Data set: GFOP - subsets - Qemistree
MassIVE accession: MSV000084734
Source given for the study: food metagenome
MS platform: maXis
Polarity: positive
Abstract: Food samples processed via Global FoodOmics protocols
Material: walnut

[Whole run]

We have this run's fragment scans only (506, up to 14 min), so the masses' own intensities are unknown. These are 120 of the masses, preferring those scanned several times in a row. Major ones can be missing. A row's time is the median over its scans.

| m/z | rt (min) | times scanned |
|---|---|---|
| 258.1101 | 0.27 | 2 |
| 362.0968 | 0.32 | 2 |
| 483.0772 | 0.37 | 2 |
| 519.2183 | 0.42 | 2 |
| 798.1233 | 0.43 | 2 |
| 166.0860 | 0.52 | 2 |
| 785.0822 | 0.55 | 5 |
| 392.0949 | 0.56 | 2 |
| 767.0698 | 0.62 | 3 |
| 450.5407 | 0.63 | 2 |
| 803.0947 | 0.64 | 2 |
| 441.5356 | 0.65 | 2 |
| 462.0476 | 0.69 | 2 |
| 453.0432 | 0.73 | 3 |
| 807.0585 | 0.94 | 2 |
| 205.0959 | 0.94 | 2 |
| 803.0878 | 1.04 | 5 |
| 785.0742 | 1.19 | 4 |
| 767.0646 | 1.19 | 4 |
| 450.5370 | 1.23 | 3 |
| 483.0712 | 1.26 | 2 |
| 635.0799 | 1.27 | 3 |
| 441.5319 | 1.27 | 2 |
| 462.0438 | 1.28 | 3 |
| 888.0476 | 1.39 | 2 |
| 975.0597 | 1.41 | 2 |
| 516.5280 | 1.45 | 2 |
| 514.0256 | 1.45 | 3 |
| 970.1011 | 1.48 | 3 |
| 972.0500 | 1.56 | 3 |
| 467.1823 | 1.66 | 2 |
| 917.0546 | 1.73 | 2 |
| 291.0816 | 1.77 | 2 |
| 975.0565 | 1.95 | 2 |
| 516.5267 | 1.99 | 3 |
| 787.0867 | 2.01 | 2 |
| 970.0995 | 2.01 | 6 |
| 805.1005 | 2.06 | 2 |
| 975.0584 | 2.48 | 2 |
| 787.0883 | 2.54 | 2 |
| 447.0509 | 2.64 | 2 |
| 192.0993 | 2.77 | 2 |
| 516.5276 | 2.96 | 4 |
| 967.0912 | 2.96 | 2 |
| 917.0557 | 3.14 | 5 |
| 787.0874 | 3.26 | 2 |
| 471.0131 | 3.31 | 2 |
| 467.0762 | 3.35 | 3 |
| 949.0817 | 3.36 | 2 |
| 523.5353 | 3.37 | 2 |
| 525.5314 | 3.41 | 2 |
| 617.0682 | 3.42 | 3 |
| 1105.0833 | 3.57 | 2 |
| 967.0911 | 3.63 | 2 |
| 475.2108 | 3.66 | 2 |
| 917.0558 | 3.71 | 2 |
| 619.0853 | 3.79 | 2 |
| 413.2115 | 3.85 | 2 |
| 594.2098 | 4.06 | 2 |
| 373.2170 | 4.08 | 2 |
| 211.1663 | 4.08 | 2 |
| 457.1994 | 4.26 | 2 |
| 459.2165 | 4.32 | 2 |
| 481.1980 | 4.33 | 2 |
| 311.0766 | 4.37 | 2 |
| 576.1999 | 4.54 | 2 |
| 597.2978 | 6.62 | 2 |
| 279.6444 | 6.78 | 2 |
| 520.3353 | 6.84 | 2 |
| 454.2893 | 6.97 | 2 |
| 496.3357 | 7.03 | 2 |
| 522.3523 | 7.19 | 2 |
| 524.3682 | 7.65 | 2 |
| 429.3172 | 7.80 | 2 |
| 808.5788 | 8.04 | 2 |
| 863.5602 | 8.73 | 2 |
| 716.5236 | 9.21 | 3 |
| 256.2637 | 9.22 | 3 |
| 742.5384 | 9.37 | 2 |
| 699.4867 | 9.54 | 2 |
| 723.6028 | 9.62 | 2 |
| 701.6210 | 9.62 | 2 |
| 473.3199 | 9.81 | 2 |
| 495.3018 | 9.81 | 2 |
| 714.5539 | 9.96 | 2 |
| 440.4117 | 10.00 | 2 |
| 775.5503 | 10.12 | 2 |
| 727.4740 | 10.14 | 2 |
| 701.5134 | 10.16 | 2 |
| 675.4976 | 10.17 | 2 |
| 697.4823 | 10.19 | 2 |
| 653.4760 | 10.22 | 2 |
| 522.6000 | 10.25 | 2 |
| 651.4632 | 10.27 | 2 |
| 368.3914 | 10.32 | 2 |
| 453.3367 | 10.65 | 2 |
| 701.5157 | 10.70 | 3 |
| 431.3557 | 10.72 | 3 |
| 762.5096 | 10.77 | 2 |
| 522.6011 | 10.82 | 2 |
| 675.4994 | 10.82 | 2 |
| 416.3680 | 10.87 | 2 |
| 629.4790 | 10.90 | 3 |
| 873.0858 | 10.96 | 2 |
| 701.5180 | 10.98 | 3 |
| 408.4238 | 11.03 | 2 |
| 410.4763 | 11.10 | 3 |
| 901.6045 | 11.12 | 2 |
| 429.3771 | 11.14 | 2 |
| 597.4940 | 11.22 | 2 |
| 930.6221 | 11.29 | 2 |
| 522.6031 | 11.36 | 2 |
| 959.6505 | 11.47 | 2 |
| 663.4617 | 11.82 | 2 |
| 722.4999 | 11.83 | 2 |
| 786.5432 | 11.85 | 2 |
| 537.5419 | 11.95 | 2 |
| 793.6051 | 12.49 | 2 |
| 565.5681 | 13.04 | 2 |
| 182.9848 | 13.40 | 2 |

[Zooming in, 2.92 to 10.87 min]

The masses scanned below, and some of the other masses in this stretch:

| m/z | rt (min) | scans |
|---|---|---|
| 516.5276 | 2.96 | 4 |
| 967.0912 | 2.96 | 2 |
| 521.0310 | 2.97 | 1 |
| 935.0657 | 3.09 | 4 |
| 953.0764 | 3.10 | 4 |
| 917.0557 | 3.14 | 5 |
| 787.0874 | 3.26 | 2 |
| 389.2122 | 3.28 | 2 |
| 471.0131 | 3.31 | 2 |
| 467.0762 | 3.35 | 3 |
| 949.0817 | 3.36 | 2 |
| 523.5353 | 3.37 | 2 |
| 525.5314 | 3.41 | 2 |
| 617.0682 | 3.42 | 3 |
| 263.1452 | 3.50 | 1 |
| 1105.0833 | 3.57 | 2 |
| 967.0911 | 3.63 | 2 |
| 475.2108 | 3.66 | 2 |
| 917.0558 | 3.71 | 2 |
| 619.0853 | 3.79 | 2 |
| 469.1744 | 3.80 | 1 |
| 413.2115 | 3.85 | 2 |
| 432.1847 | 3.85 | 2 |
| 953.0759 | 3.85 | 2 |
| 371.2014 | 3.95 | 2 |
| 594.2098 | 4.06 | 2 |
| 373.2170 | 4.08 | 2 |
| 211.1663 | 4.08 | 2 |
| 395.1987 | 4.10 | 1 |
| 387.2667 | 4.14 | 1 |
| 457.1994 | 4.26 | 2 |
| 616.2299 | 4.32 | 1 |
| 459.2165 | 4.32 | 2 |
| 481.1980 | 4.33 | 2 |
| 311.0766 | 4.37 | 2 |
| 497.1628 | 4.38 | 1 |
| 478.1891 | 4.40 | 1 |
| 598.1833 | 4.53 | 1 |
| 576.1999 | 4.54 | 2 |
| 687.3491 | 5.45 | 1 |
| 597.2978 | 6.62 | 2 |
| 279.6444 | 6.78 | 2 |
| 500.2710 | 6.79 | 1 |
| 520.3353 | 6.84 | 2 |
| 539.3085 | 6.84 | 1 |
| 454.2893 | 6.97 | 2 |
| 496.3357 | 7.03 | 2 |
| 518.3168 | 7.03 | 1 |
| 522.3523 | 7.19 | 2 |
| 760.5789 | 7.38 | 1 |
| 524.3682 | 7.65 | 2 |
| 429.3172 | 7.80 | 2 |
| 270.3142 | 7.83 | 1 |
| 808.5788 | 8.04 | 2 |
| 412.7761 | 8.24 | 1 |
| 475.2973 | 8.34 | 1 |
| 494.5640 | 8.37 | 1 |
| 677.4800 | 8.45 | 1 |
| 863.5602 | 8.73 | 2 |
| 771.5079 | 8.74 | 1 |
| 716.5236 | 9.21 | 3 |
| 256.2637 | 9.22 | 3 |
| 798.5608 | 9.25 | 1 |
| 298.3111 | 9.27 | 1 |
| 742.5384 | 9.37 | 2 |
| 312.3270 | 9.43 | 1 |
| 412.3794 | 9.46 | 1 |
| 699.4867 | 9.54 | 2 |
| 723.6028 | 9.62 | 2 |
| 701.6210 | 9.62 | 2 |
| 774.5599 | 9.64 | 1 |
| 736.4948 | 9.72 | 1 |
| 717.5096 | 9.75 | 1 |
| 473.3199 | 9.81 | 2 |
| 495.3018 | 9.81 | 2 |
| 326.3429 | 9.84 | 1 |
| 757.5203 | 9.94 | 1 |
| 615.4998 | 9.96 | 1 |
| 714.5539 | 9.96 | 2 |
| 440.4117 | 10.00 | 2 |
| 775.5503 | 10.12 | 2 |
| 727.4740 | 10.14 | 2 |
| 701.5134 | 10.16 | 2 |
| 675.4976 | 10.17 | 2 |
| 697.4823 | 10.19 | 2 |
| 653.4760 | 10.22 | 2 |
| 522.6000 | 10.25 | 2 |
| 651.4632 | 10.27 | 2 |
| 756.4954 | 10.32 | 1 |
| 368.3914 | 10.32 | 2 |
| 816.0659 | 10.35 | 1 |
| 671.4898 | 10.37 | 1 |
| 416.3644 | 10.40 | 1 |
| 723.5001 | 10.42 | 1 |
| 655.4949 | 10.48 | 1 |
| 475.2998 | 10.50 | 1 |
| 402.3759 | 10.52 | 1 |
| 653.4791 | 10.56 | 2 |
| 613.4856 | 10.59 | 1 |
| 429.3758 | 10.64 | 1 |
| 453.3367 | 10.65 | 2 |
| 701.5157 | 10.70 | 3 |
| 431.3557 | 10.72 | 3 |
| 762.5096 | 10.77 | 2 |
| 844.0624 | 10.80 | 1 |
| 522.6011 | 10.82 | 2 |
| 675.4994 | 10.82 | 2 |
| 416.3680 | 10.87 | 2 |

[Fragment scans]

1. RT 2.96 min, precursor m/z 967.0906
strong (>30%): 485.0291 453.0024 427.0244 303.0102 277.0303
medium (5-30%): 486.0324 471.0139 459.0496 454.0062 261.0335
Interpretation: C42H31O27+; most likely C42H30O27 as [M+H]+. No structure assigned. (p = 0.70) Likely class: Tannins.

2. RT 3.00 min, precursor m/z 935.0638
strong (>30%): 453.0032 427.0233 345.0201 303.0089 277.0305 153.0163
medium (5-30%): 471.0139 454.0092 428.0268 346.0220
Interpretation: C41H27O26+; most likely C41H26O26 as [M+H]+. No structure assigned. (p = 0.76). Likely class: Tannins.
Assigned peaks:
  277.0305 = C13H9O7+
  153.0163 = C7H5O4+

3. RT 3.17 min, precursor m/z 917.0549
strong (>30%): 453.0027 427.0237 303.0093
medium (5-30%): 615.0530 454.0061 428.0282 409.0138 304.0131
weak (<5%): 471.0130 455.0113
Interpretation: Best ion formula, uncertain: C41H25O25+. This ion alone may not settle the call. (p = 0.59)

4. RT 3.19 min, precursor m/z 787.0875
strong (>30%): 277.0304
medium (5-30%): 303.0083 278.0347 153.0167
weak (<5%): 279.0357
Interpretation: C34H27O22+; most likely C34H26O22 as [M+H]+. No structure assigned. (p = 0.96). Likely class: Tannins.
Chance of each structure for C34H26O22 [M+H]+:
  Tellimagrandin I, O=C(OC1C(O)OC2COC(=O)c3cc(O)c(O)c(O)c3-c3c(cc(O)c(O)c3O)C(=O)OC2C1OC(=O)c1cc(O)c(O)c(O)c1)c1cc(O)c(O)c(O)c1: 0.11
  O=C(OCC1OC(OC(=O)c2cc(O)c(O)c(O)c2)C(O)C2OC(=O)c3cc(O)c(O)c(O)c3-c3c(cc(O)c(O)c3O)C(=O)OC12)c1cc(O)c(O)c(O)c1: 0.04
  not listed: 0.85
Assigned peaks:
  153.0167 = C7H5O4+

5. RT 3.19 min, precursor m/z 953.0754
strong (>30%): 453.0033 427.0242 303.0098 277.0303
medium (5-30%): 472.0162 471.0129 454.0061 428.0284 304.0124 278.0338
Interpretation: [M+H]+ of C41H28O27; a weak lead is O=C(O)c1cc(O)c(O)c(O)c1Oc1cc2c(c(O)c1O)-c1c(cc(O)c(O)c1O)C(=O)OCC1OC(O)C3OC(=O)c4cc(O)c(O)c(O)c4-c4c(cc(O)c(O)c4O)C(=O)OC3C1OC2=O or something close to it. (p = 0.52) Likely class: Tannins.

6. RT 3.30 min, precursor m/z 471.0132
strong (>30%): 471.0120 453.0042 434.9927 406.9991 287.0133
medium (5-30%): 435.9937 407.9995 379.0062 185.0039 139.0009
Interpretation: C21H11O13+; most likely C21H10O13 as [M+H]+. No structure assigned. (p = 0.94).
Chance of each structure for C21H10O13 [M+H]+:
  Valoneic acid dilactone, O=C(O)c1cc(O)c(O)c(O)c1Oc1cc2c(=O)oc3c(O)c(O)cc4c(=O)oc(c1O)c2c34: 0.18
  not listed: 0.82

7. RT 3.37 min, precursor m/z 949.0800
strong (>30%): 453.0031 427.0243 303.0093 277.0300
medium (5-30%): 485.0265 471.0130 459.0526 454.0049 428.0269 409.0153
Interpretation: Best ion formula, uncertain: C42H29O26+. (p = 0.51)

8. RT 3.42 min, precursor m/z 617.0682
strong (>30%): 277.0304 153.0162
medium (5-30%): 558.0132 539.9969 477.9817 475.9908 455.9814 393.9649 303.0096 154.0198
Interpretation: [M+H-H2O]+ of C27H22O18; a weak lead is Corilagin, O=C(OC1OC2COC(=O)c3cc(O)c(O)c(O)c3-c3c(cc(O)c(O)c3O)C(=O)OC(C2O)C1O)c1cc(O)c(O)c(O)c1 or something close to it. A better scan would help confirm this. (p = 0.67).
Chance of each structure for C27H22O18 [M+H-H2O]+:
  Corilagin, O=C(OC1OC2COC(=O)c3cc(O)c(O)c(O)c3-c3c(cc(O)c(O)c3O)C(=O)OC(C2O)C1O)c1cc(O)c(O)c(O)c1: 0.25
  not listed: 0.75
Assigned peaks:
  153.0162 = C7H5O4+

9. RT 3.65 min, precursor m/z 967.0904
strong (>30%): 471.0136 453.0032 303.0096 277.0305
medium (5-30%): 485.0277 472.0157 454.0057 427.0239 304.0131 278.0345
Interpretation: C42H31O27+; most likely C42H30O27 as [M+H]+. No structure assigned. (p = 0.71). Likely class: Tannins.
Assigned peaks:
  277.0305 = C13H9O7+

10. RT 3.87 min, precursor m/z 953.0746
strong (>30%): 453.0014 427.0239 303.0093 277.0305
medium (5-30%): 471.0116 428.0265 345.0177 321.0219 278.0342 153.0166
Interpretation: [M+H]+ of C41H28O27; a weak lead is O=C(O)c1cc(O)c(O)c(O)c1Oc1c(O)cc2c(c1O)-c1c(cc(O)c(O)c1O)C(=O)OC1C(COC2=O)OC(O)C2OC(=O)c3cc(O)c(O)c(O)c3-c3c(cc(O)c(O)c3O)C(=O)OC21 or something close to it. (p = 0.51).
Assigned peaks:
  321.0219 = C14H9O9+
  277.0305 = C13H9O7+
  153.0166 = C7H5O4+

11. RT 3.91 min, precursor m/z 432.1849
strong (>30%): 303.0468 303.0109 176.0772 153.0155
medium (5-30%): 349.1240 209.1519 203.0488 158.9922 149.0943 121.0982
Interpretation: Ion formula C19H30NO10+; adduct and structure open. A better scan would help confirm this. Some main peaks are unassigned, so the spectrum may be mixed.

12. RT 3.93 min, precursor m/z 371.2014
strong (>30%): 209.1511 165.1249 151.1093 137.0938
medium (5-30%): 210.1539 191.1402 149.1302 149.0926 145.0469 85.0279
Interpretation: C19H31O7+; most likely C19H30O7 as [M+H]+. No structure assigned. (p = 0.89).
Assigned peaks:
  209.1511 = C13H21O2+
  191.1402 = C13H19O+
  165.1249 = C11H17O+
  151.1093 = C10H15O+
  149.1302 = C11H17+
  137.0938 = C9H13O+
  85.0279 = C4H5O2+

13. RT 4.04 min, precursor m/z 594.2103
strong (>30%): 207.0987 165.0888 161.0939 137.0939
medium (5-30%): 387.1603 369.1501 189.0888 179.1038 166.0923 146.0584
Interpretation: [M+H]+ of C28H35NO13; probably CC(=CC=CCC(C)C(O)CC(=O)O)C(=O)OCC1OC(OC2(C(=O)O)CC(=O)Nc3ccccc32)C(O)C(O)C1O or a near isomer. (p = 0.74).
Assigned peaks:
  207.0987 = C12H15O3+
  189.0888 = C12H13O2+
  179.1038 = C11H15O2+
  165.0888 = C10H13O2+
  161.0939 = C11H13O+
  146.0584 = C9H8NO+
  137.0939 = C9H13O+

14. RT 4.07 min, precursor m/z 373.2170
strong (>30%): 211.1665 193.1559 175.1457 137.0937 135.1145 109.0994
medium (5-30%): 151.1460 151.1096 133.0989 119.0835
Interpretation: C19H33O7+; most likely C19H32O7 as [M+H]+. No structure assigned. (p = 0.98). Likely class: Fatty Acyls.
Chance of each structure for C19H32O7 [M+H]+:
  CC1=CC(=O)CC(C)(C)C1CCC(C)OC1OC(CO)C(O)C(O)C1O: 0.12
  not listed: 0.88
Assigned peaks:
  211.1665 = C13H23O2+
  193.1559 = C13H21O+
  175.1457 = C13H19+
  151.1460 = C11H19+
  151.1096 = C10H15O+
  137.0937 = C9H13O+
  135.1145 = C10H15+
  133.0989 = C10H13+
  119.0835 = C9H11+
  109.0994 = C8H13+

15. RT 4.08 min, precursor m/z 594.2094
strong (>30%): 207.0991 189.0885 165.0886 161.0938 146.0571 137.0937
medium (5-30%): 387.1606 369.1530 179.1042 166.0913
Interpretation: Ion formula C28H36NO13+; adduct and structure open. (p = 0.95).
Assigned peaks:
  369.1530 = C18H25O8+
  207.0991 = C12H15O3+
  189.0885 = C12H13O2+
  179.1042 = C11H15O2+
  165.0886 = C10H13O2+
  161.0938 = C11H13O+
  137.0937 = C9H13O+

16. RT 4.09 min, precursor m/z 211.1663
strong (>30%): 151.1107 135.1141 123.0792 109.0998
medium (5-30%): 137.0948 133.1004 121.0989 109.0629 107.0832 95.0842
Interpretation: C13H23O2+; most likely C13H22O2 as [M+H]+. No structure assigned. (p = 0.80).
Assigned peaks:
  151.1107 = C10H15O+ (loss of C3H8O)
  137.0948 = C9H13O+ (loss of C4H10O)
  133.1004 = C10H13+
  123.0792 = C8H11O+ (loss of C5H12O)
  121.0989 = C9H13+ (loss of C4H10O2)
  109.0998 = C8H13+
  109.0629 = C7H9O+
  107.0832 = C8H11+
  95.0842 = C7H11+

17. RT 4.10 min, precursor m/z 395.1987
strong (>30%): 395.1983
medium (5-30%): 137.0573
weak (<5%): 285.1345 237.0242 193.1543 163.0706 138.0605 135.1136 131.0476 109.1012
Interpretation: Appears at about the same time as scan 14, and the two masses fit one molecule, C19H32O7, as [M+H]+ there and [M+Na]+ here. So this ion is probably C19H32NaO7+.
Assigned peaks:
  395.1983 = C19H32NaO7+ precursor
  285.1345 = C14H21O6+
  193.1543 = C11H22NaO+
  163.0706 = C8H12NaO2+
  109.1012 = C8H13+

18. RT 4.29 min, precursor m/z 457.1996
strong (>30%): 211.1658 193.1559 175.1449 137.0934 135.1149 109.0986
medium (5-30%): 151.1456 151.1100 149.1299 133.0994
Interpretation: Ion formula C22H33O10+; adduct and structure open. A better scan would help confirm this. (p = 0.91).
Assigned peaks:
  211.1658 = C13H23O2+
  193.1559 = C13H21O+
  151.1456 = C11H19+
  151.1100 = C10H15O+
  149.1299 = C11H17+
  135.1149 = C10H15+
  133.0994 = C10H13+

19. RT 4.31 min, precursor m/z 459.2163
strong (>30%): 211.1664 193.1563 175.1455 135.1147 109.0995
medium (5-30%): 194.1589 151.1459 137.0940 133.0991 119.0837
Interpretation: [M+H]+ of C22H34O10; a weak lead is CC1=CC(=O)CC(C)(C)C1CCC(C)OC1OC(COC(=O)CC(=O)O)C(O)C(O)C1O or something close to it. (p = 0.69). Likely class: Fatty Acyls.
Assigned peaks:
  211.1664 = C13H23O2+
  193.1563 = C13H21O+
  175.1455 = C13H19+
  151.1459 = C11H19+
  137.0940 = C9H13O+
  135.1147 = C10H15+
  133.0991 = C10H13+
  119.0837 = C9H11+
  109.0995 = C8H13+

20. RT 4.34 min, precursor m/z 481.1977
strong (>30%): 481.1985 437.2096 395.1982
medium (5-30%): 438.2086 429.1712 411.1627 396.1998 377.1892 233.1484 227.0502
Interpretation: Appears at about the same time as scan 19, and the two masses fit one molecule, C22H34O10, as [M+H]+ there and [M+Na]+ here. That would make the ion C22H34NaO10+.
Assigned peaks:
  481.1985 = C22H34NaO10+ precursor
  437.2096 = C21H34NaO8+ (loss of CO2)
  395.1982 = C19H32NaO7+ (loss of C3H2O3)
  377.1892 = C19H30NaO6+
  233.1484 = C13H22NaO2+

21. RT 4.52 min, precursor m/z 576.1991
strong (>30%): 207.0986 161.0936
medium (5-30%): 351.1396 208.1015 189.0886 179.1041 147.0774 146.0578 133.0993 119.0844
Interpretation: Best ion formula, uncertain: C28H34NO12+. (p = 0.87).
Assigned peaks:
  207.0986 = C12H15O3+
  189.0886 = C12H13O2+
  179.1041 = C11H15O2+
  161.0936 = C11H13O+
  146.0578 = C9H8NO+
  133.0993 = C10H13+
  119.0844 = C9H11+

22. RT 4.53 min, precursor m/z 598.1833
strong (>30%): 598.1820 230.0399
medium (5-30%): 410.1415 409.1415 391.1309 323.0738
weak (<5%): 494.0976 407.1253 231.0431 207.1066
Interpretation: Best ion formula, uncertain: C28H33NNaO12+. This ion alone may not settle the call. (p = 0.84).
Assigned peaks:
  598.1820 = C28H33NNaO12+ precursor
  230.0399 = C10H9NNaO4+

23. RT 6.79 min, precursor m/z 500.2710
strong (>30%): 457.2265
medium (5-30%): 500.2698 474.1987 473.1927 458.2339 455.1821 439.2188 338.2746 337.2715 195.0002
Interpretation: C23H44NNaO7P+; most likely C23H44NO7P as [M+Na]+. No structure assigned. (p = 0.90). Likely class: Glycerophospholipids. A better scan would help confirm this.
Assigned peaks:
  500.2698 = C23H44NNaO7P+ precursor
  457.2265 = C21H39NaO7P+ (loss of C2H5N)
  439.2188 = C21H37NaO6P+ (loss of C2H7NO)

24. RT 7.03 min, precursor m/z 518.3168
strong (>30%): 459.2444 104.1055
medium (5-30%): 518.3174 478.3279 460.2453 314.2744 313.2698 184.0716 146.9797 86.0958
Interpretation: A weak lead: LPC 16:0, C24H50NO7P, [M+Na]+. A better scan would help confirm this. (p = 0.55).
Assigned peaks:
  459.2444 = C21H41NaO7P+ (loss of C3H9N)
  313.2698 = C19H37O3+
  146.9797 = C2H5NaO4P+
  104.1055 = C5H14NO+
  86.0958 = C5H12N+

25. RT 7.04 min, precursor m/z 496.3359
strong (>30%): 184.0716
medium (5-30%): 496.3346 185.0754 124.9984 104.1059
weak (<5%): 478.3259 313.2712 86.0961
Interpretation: Comes out with scan 24, and together they fit one molecule, C24H50NO7P, as [M+Na]+ there and [M+H]+ here. That would make the ion C24H51NO7P+.
Assigned peaks:
  496.3346 = C24H51NO7P+ precursor
  478.3259 = C24H49NO6P+ (loss of H2O)
  313.2712 = C19H37O3+
  184.0716 = C5H15NO4P+
  124.9984 = C2H6O4P+
  104.1059 = C5H14NO+

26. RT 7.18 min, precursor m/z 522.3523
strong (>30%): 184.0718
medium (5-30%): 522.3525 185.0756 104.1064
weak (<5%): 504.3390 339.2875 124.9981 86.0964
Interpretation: Ion formula C26H53NO7P+; adduct and structure open. (p = 1.00). Likely class: Glycerophospholipids.
Assigned peaks:
  522.3525 = C26H53NO7P+ precursor
  504.3390 = C26H51NO6P+ (loss of H2O)
  339.2875 = C21H39O3+
  184.0718 = C5H15NO4P+
  104.1064 = C5H14NO+

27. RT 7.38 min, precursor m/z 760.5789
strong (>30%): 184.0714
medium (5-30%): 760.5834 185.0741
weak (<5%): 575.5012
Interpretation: C42H83NO8P+; most likely C42H82NO8P as [M+H]+. No structure assigned. (p = 0.81).
Assigned peaks:
  760.5834 = C42H83NO8P+ precursor
  575.5012 = C37H67O4+
  184.0714 = C5H15NO4P+

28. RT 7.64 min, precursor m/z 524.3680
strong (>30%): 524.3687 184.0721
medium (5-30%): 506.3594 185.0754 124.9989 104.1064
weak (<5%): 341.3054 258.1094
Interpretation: Ion formula C26H55NO7P+; adduct and structure open. (p = 1.00). Likely class: Glycerophospholipids.
Assigned peaks:
  524.3687 = C26H55NO7P+ precursor
  506.3594 = C26H53NO6P+ (loss of H2O)
  341.3054 = C21H41O3+
  184.0721 = C5H15NO4P+
  124.9989 = C2H6O4P+
  104.1064 = C5H14NO+

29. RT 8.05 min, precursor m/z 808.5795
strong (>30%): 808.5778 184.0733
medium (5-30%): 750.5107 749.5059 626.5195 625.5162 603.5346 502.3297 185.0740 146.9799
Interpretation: Best ion formula, uncertain: C44H84NNaO8P+. (p = 0.85). Likely class: Glycerophospholipids. This ion alone may not settle the call.
Assigned peaks:
  808.5778 = C44H84NNaO8P+ precursor
  749.5059 = C41H75NaO8P+ (loss of C3H9N)
  146.9799 = C2H5NaO4P+

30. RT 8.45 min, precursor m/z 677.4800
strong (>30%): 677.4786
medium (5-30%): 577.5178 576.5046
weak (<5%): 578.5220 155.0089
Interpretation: Ion formula C34H70NaO11+; adduct and structure open. This ion alone may not settle the call.

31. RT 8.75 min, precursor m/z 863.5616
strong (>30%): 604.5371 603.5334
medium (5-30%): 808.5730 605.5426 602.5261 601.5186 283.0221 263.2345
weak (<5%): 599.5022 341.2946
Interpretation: C45H84O13P+; most likely C45H83O13P as [M+H]+. No structure assigned. (p = 0.95). Likely class: Glycerophospholipids.
Assigned peaks:
  603.5334 = C39H71O4+
  601.5186 = C39H69O4+
  263.2345 = C18H31O+

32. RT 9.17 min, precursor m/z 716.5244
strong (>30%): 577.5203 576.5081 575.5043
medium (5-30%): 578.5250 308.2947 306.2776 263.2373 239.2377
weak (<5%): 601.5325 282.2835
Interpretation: C39H75NO8P+; most likely C39H74NO8P as [M+H]+. No structure assigned. (p = 0.97). Likely class: Glycerophospholipids.
Assigned peaks:
  577.5203 = C37H69O4+
  575.5043 = C37H67O4+
  308.2947 = C20H38NO+
  306.2776 = C20H36NO+
  263.2373 = C18H31O+
  239.2377 = C16H31O+

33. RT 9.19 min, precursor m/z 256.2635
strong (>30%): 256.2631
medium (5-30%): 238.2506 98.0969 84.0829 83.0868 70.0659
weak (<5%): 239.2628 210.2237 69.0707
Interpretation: C16H34NO+; most likely C16H33NO as [M+H]+. No structure assigned. (p = 0.96).
Assigned peaks:
  256.2631 = C16H34NO+ precursor
  238.2506 = C16H32N+ (loss of H2O)
  98.0969 = C6H12N+
  83.0868 = C6H11+
  70.0659 = C4H8N+
  69.0707 = C5H9+

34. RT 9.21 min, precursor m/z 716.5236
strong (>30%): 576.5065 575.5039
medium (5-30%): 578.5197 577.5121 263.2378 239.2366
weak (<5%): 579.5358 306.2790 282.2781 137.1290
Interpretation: C39H75NO8P+; most likely C39H74NO8P as [M+H]+. No structure assigned. (p = 0.99). Likely class: Glycerophospholipids.
Assigned peaks:
  575.5039 = C37H67O4+
  263.2378 = C18H31O+
  239.2366 = C16H31O+

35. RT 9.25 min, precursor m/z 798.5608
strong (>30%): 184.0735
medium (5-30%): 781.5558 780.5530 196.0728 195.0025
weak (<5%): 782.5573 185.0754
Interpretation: Probably PC 36:4;O, C44H80NO9P, as [M+H]+. A better scan would help confirm this. (p = 0.78).
Assigned peaks:
  780.5530 = C44H79NO8P+ (loss of H2O)
  195.0025 = C5H8O6P+

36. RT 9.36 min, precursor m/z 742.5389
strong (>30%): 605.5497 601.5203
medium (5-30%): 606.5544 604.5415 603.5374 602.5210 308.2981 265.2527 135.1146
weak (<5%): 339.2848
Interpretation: C41H77NO8P+; most likely C41H76NO8P as [M+H]+. No structure assigned. (p = 0.97). Likely class: Glycerophospholipids.
Assigned peaks:
  605.5497 = C39H73O4+
  603.5374 = C39H71O4+
  601.5203 = C39H69O4+
  339.2848 = C21H39O3+
  265.2527 = C18H33O+
  135.1146 = C10H15+

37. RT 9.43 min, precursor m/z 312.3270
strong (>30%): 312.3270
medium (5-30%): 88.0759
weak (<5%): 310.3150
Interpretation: C20H42NO+; most likely C20H41NO as [M+H]+. No structure assigned. (p = 0.88).
Chance of each structure for C20H41NO [M+H]+:
  4-hexadecylmorpholine, CCCCCCCCCCCCCCCCN1CCOCC1: 0.20
  not listed: 0.80
Assigned peaks:
  312.3270 = C20H42NO+ precursor
  88.0759 = C4H10NO+

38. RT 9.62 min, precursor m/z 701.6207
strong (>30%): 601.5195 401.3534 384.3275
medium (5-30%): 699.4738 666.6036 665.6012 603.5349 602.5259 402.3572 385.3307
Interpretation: Best ion formula, uncertain: C44H81N2O4+. (p = 0.67).
Chance of each structure for C44H80N2O4 [M+H]+:
  CCCCCCC(O)CCCCCCCCCCC(=O)NCc1cccc(CNC(=O)CCCCCCCCCCC(O)CCCCCC)c1: 0.15
  CCCCCCC(O)CCCCCCCCCCC(=O)NCc1ccc(CNC(=O)CCCCCCCCCCC(O)CCCCCC)cc1: 0.09
  CCCC(O)CCCCCCCCCCCCCC(=O)NCc1cccc(CNC(=O)CCCCCCCCCCCCCC(O)CCC)c1: 0.04
  CCC(O)CCCCCCCCCCCCCCC(=O)NCc1cccc(CNC(=O)CCCCCCCCCCCCCCC(O)CC)c1: 0.03
  CCCC(O)CCCCCCCCCCCCCC(=O)NCc1ccc(CNC(=O)CCCCCCCCCCCCCC(O)CCC)cc1: 0.03
  not listed: 0.66
Assigned peaks:
  665.6012 = C44H77N2O2+ (loss of 2 H2O)
  603.5349 = C39H71O4+ (loss of C5H10N2)
  602.5259 = C42H68NO+
  601.5195 = C39H69O4+
  401.3534 = C26H45N2O+
  384.3275 = C26H42NO+

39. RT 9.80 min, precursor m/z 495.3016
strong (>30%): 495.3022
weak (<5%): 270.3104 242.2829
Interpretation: Best ion formula, uncertain: C33H39N2O2+. A better scan would help confirm this.

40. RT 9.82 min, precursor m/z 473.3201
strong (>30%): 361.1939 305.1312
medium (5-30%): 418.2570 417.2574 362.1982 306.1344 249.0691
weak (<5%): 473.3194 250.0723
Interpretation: C29H46O3P+; most likely C29H45O3P as [M+H]+. No structure assigned. (p = 0.94). Likely class: Benzene and substituted derivatives.
Chance of each structure for C29H45O3P [M+H]+:
  CC(C)(C)c1ccc(OP(C)(=O)Oc2ccc(C(C)(C)C)cc2C(C)(C)C)c(C(C)(C)C)c1: 0.25
  bis(2,4-ditert-butylphenyl) methyl phosphite, COP(Oc1ccc(C(C)(C)C)cc1C(C)(C)C)Oc1ccc(C(C)(C)C)cc1C(C)(C)C: 0.14
  Cc1cc(C(C)(C)C)c(OP(O)Oc2ccc(C(C)(C)C)cc2C(C)(C)C)c(C(C)(C)C)c1: 0.11
  not listed: 0.50
Assigned peaks:
  473.3194 = C29H46O3P+ precursor
  417.2574 = C25H38O3P+ (loss of C4H8)
  361.1939 = C21H30O3P+
  305.1312 = C17H22O3P+

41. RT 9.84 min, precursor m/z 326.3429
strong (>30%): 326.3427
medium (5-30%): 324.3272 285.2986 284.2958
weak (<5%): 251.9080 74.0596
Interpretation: C21H44NO+; most likely C21H43NO as [M+H]+. No structure assigned. (p = 0.90).
Assigned peaks:
  326.3427 = C21H44NO+ precursor
  284.2958 = C18H38NO+ (loss of C3H6)
  74.0596 = C3H8NO+

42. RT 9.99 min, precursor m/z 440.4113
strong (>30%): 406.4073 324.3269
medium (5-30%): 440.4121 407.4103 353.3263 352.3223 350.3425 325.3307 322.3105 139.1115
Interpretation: C27H54NO3+; most likely C27H53NO3 as [M+H]+. No structure assigned. (p = 0.82).
Assigned peaks:
  440.4121 = C27H54NO3+ precursor
  352.3223 = C22H42NO2+ (loss of C5H12O)
  350.3425 = C23H44NO+ (loss of C4H10O2)
  324.3269 = C21H42NO+
  322.3105 = C21H40NO+
  139.1115 = C9H15O+

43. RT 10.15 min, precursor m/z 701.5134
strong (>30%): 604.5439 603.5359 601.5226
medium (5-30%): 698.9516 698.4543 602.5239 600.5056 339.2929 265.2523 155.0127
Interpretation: C39H74O8P+; most likely C39H73O8P as [M+H]+. No structure assigned. (p = 0.97). Likely class: Glycerophospholipids.
Assigned peaks:
  603.5359 = C39H71O4+ (loss of H3PO4)
  265.2523 = C18H33O+

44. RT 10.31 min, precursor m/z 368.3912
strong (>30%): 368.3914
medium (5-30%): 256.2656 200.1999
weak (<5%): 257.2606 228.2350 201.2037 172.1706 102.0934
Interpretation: Ion formula C24H50NO+; adduct and structure open.

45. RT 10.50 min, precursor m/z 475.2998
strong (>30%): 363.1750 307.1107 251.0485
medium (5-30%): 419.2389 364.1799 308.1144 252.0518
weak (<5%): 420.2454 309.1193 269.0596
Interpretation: C28H44O4P+; most likely C28H43O4P as [M+H]+. No structure assigned.

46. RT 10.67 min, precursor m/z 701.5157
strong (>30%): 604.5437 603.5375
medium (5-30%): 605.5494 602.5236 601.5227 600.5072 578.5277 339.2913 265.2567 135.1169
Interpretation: C39H74O8P+; most likely C39H73O8P as [M+H]+. No structure assigned. (p = 0.99). Likely class: Glycerophospholipids.
Assigned peaks:
  603.5375 = C39H71O4+ (loss of H3PO4)
  339.2913 = C21H39O3+
  135.1169 = C10H15+

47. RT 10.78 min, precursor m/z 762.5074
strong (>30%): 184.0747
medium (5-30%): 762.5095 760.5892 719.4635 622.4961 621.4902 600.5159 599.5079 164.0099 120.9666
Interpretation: Ion formula C41H74NNaO8P+; adduct and structure open. (p = 0.95). Likely class: Glycerophospholipids.
Assigned peaks:
  762.5095 = C41H74NNaO8P+ precursor
  719.4635 = C39H69NaO8P+ (loss of C2H5N)
  120.9666 = C2H2O4P+

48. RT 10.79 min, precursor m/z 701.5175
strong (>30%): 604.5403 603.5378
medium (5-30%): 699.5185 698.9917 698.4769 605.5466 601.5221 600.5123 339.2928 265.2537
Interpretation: C39H74O8P+; most likely C39H73O8P as [M+H]+. No structure assigned. (p = 0.98). Likely class: Glycerophospholipids.
Assigned peaks:
  603.5378 = C39H71O4+ (loss of H3PO4)
  265.2537 = C18H33O+

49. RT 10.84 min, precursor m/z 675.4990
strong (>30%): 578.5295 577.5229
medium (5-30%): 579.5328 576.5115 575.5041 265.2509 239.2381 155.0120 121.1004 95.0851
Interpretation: C37H72O8P+; most likely C37H71O8P as [M+H]+. No structure assigned. (p = 0.98). Likely class: Glycerophospholipids.
Assigned peaks:
  577.5229 = C37H69O4+ (loss of H3PO4)
  575.5041 = C37H67O4+
  265.2509 = C18H33O+
  239.2381 = C16H31O+
  121.1004 = C9H13+
  95.0851 = C7H11+

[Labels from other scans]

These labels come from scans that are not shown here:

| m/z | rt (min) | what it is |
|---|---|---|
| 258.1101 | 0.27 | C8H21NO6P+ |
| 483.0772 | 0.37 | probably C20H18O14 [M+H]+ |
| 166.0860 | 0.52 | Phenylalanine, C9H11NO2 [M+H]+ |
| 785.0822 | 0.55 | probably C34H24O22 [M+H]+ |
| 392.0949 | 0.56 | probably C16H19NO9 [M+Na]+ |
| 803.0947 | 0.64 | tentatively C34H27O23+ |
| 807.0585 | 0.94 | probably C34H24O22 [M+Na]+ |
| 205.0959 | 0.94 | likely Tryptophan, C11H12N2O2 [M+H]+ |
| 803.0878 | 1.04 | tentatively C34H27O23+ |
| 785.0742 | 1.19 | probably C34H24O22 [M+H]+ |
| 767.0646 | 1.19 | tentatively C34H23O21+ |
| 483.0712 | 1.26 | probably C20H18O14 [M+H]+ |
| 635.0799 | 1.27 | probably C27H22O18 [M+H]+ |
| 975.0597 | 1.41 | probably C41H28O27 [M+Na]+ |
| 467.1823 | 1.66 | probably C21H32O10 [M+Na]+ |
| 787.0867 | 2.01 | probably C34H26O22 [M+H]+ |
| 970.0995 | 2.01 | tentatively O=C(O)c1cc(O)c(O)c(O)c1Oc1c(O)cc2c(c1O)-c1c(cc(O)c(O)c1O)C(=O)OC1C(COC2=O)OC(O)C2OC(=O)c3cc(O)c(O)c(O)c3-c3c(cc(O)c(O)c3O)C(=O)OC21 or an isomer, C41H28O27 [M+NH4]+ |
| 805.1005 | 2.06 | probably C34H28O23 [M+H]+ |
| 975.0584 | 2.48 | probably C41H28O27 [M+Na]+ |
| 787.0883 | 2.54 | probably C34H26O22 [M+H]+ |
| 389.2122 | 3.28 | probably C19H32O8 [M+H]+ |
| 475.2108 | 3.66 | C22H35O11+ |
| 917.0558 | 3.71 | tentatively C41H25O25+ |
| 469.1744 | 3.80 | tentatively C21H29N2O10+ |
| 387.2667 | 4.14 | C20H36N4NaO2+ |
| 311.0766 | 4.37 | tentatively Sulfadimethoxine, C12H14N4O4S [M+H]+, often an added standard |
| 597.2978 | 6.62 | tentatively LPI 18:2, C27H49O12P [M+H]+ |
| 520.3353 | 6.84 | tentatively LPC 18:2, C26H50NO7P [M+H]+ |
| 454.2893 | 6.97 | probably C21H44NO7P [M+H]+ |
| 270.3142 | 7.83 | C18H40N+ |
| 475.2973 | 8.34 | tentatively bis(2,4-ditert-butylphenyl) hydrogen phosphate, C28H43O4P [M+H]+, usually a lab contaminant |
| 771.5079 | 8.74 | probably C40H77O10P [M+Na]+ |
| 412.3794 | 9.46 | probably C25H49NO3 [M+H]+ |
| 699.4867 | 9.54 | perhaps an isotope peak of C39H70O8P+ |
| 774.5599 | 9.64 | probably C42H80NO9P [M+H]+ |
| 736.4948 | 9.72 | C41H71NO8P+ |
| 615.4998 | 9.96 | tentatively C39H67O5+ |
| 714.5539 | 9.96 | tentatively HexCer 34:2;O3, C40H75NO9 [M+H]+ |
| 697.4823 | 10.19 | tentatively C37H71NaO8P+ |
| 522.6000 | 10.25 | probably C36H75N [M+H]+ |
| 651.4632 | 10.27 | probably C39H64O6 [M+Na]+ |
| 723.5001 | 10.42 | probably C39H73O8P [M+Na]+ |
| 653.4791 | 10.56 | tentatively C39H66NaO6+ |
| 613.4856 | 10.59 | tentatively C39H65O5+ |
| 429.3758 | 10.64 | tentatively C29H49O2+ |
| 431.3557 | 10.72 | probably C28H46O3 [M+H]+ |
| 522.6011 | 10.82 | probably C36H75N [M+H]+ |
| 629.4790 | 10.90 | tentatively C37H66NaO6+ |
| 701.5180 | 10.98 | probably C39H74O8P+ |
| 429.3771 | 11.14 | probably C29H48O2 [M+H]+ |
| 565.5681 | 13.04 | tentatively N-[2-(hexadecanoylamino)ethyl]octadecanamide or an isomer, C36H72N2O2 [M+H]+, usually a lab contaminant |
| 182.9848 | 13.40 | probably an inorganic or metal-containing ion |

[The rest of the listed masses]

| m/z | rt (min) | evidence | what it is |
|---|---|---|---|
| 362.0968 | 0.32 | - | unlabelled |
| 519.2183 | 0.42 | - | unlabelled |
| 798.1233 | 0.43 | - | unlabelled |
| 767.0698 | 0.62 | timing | probably [M+H-H2O]+ of the molecule that gives 785.0822 (C34H24O22) |
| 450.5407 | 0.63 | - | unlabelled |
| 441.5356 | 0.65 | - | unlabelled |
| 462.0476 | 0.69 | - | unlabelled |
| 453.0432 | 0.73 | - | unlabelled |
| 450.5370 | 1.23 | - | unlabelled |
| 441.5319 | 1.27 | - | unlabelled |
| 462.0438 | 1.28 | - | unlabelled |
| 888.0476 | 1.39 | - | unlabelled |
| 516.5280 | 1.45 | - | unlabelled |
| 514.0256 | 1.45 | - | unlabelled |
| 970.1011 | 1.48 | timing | probably [M+NH4]+ of the molecule that gives 975.0597 (C41H28O27) |
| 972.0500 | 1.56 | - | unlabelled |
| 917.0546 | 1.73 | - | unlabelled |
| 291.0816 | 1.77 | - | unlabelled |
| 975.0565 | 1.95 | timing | probably [M+Na]+ of the molecule that gives 970.0995 (C41H28O27) |
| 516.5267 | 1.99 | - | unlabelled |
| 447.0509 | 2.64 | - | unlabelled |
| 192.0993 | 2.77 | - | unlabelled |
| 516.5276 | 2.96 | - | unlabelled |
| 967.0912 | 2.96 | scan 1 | probably C42H30O27 [M+H]+ |
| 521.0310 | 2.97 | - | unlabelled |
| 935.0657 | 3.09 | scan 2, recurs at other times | probably C41H26O26 [M+H]+ (perhaps background, or a peak's tail) |
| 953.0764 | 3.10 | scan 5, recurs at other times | tentatively O=C(O)c1cc(O)c(O)c(O)c1Oc1cc2c(c(O)c1O)-c1c(cc(O)c(O)c1O)C(=O)OCC1OC(O)C3OC(=O)c4cc(O)c(O)c(O)c4-c4c(cc(O)c(O)c4O)C(=O)OC3C1OC2=O or an isomer, C41H28O27 [M+H]+ (perhaps background, or a peak's tail) |
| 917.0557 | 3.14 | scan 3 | tentatively C41H25O25+ |
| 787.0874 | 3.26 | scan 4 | probably C34H26O22 [M+H]+ |
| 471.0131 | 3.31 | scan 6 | probably C21H10O13 [M+H]+ |
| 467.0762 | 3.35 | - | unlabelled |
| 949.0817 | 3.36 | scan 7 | tentatively C42H29O26+ |
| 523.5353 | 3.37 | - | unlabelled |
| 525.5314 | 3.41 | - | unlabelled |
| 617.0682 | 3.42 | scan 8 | tentatively Corilagin or an isomer, C27H22O18 [M+H-H2O]+ |
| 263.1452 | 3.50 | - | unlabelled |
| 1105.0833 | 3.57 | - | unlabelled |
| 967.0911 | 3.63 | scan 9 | probably C42H30O27 [M+H]+ |
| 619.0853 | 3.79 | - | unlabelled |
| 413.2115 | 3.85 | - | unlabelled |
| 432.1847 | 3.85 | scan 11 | probably C19H30NO10+ (the spectrum may be mixed) |
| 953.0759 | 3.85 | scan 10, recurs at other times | tentatively O=C(O)c1cc(O)c(O)c(O)c1Oc1c(O)cc2c(c1O)-c1c(cc(O)c(O)c1O)C(=O)OC1C(COC2=O)OC(O)C2OC(=O)c3cc(O)c(O)c(O)c3-c3c(cc(O)c(O)c3O)C(=O)OC21 or an isomer, C41H28O27 [M+H]+ (perhaps background, or a peak's tail) |
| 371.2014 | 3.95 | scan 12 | probably C19H30O7 [M+H]+ |
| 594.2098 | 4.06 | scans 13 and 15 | likely CC(=CC=CCC(C)C(O)CC(=O)O)C(=O)OCC1OC(OC2(C(=O)O)CC(=O)Nc3ccccc32)C(O)C(O)C1O or an isomer, C28H35NO13 [M+H]+ |
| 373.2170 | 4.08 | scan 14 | probably C19H32O7 [M+H]+ |
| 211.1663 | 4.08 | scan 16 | probably C13H22O2 [M+H]+ |
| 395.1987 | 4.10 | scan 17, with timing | probably [M+Na]+ of the molecule that gives 373.2170 (C19H32O7) |
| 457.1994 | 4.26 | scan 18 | probably C22H33O10+ |
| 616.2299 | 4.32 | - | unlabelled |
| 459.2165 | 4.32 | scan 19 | tentatively CC1=CC(=O)CC(C)(C)C1CCC(C)OC1OC(COC(=O)CC(=O)O)C(O)C(O)C1O or an isomer, C22H34O10 [M+H]+ |
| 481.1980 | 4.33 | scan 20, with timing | probably [M+Na]+ of the molecule that gives 459.2165 (C22H34O10) |
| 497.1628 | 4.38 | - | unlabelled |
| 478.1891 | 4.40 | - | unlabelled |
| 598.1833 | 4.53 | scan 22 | tentatively C28H33NNaO12+ |
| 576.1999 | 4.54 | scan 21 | tentatively C28H34NO12+ |
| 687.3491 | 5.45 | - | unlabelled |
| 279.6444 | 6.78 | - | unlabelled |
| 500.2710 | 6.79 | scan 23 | probably C23H44NO7P [M+Na]+ |
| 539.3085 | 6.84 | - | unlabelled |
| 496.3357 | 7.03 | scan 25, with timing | probably [M+H]+ of the molecule that gives 518.3168 (tentatively LPC 16:0) |
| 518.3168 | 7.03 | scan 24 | tentatively LPC 16:0, C24H50NO7P [M+Na]+ |
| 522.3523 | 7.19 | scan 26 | C26H53NO7P+ |
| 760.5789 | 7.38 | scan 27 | probably C42H82NO8P [M+H]+ |
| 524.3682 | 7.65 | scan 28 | C26H55NO7P+ |
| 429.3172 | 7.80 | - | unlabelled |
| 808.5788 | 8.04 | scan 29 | tentatively C44H84NNaO8P+ |
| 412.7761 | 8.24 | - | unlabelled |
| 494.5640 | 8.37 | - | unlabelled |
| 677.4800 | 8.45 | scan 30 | probably C34H70NaO11+ |
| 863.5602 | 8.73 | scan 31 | probably C45H83O13P [M+H]+ |
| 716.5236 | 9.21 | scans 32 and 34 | probably C39H74NO8P [M+H]+ |
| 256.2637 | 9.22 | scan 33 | probably C16H33NO [M+H]+ |
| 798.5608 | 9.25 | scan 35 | likely PC 36:4;O, C44H80NO9P [M+H]+ |
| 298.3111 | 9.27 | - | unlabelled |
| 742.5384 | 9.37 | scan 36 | probably C41H76NO8P [M+H]+ |
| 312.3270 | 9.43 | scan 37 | probably C20H41NO [M+H]+ |
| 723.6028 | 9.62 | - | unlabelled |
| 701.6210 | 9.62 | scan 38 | tentatively C44H81N2O4+ |
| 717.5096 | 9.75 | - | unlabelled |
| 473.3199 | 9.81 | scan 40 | probably C29H45O3P [M+H]+ |
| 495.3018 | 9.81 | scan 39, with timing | tentatively C33H39N2O2+, though it may just be [M+Na]+ of the molecule that gives 473.3199 (C29H45O3P) |
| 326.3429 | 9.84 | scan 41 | probably C21H43NO [M+H]+ |
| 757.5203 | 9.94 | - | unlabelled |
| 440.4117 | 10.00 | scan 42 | probably C27H53NO3 [M+H]+ |
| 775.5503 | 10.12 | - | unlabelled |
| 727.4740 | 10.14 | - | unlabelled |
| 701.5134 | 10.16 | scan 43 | probably C39H73O8P [M+H]+ |
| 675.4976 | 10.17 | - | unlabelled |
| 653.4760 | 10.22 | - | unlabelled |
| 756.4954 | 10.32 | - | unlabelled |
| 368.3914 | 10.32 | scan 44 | probably C24H50NO+ |
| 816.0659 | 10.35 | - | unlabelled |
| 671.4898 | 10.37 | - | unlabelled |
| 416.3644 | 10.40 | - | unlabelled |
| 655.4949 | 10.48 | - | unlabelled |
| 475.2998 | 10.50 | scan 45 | probably C28H43O4P [M+H]+ |
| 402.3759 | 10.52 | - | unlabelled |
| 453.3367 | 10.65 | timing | probably [M+Na]+ of the molecule that gives 431.3557 (C28H46O3) |
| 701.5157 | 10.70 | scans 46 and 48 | probably C39H73O8P [M+H]+ |
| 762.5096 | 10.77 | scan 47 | C41H74NNaO8P+ |
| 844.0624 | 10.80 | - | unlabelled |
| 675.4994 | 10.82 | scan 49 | probably C37H71O8P [M+H]+ |
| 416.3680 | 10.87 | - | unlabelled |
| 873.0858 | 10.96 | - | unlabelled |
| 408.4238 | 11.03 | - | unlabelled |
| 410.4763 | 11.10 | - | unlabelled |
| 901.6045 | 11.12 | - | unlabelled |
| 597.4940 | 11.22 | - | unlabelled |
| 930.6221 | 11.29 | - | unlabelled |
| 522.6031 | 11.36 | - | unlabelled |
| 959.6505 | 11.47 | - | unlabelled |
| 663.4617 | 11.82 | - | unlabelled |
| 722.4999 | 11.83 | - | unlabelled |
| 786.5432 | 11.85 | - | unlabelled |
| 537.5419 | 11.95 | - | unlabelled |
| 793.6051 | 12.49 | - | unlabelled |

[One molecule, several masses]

- At 0.55 min, 2 masses probably come from one molecule, C34H24O22: 785.0822 [M+H]+ and 767.0698 [M+H-H2O]+.
- At 1.41 min, 2 masses probably come from one molecule, C41H28O27: 975.0597 [M+Na]+ and 970.1011 [M+NH4]+.
- At 2.01 min, 2 masses probably come from one molecule, tentatively O=C(O)c1cc(O)c(O)c(O)c1Oc1c(O)cc2c(c1O)-c1c(cc(O)c(O)c1O)C(=O)OC1C(COC2=O)OC(O)C2OC(=O)c3cc(O)c(O)c(O)c3-c3c(cc(O)c(O)c3O)C(=O)OC21 or an isomer (C41H28O27): 970.0995 [M+NH4]+ and 975.0565 [M+Na]+.
- At 4.08 min, 2 masses probably come from one molecule, C19H32O7: 373.2170 [M+H]+ and 395.1987 [M+Na]+.
- At 4.32 min, 2 masses probably come from one molecule, tentatively CC1=CC(=O)CC(C)(C)C1CCC(C)OC1OC(COC(=O)CC(=O)O)C(O)C(O)C1O or an isomer (C22H34O10): 459.2165 [M+H]+ and 481.1980 [M+Na]+.
- At 7.03 min, 2 masses probably come from one molecule, tentatively LPC 16:0 (C24H50NO7P): 518.3168 [M+Na]+ and 496.3357 [M+H]+.
- At 10.72 min, 2 masses probably come from one molecule, C28H46O3: 431.3557 [M+H]+ and 453.3367 [M+Na]+.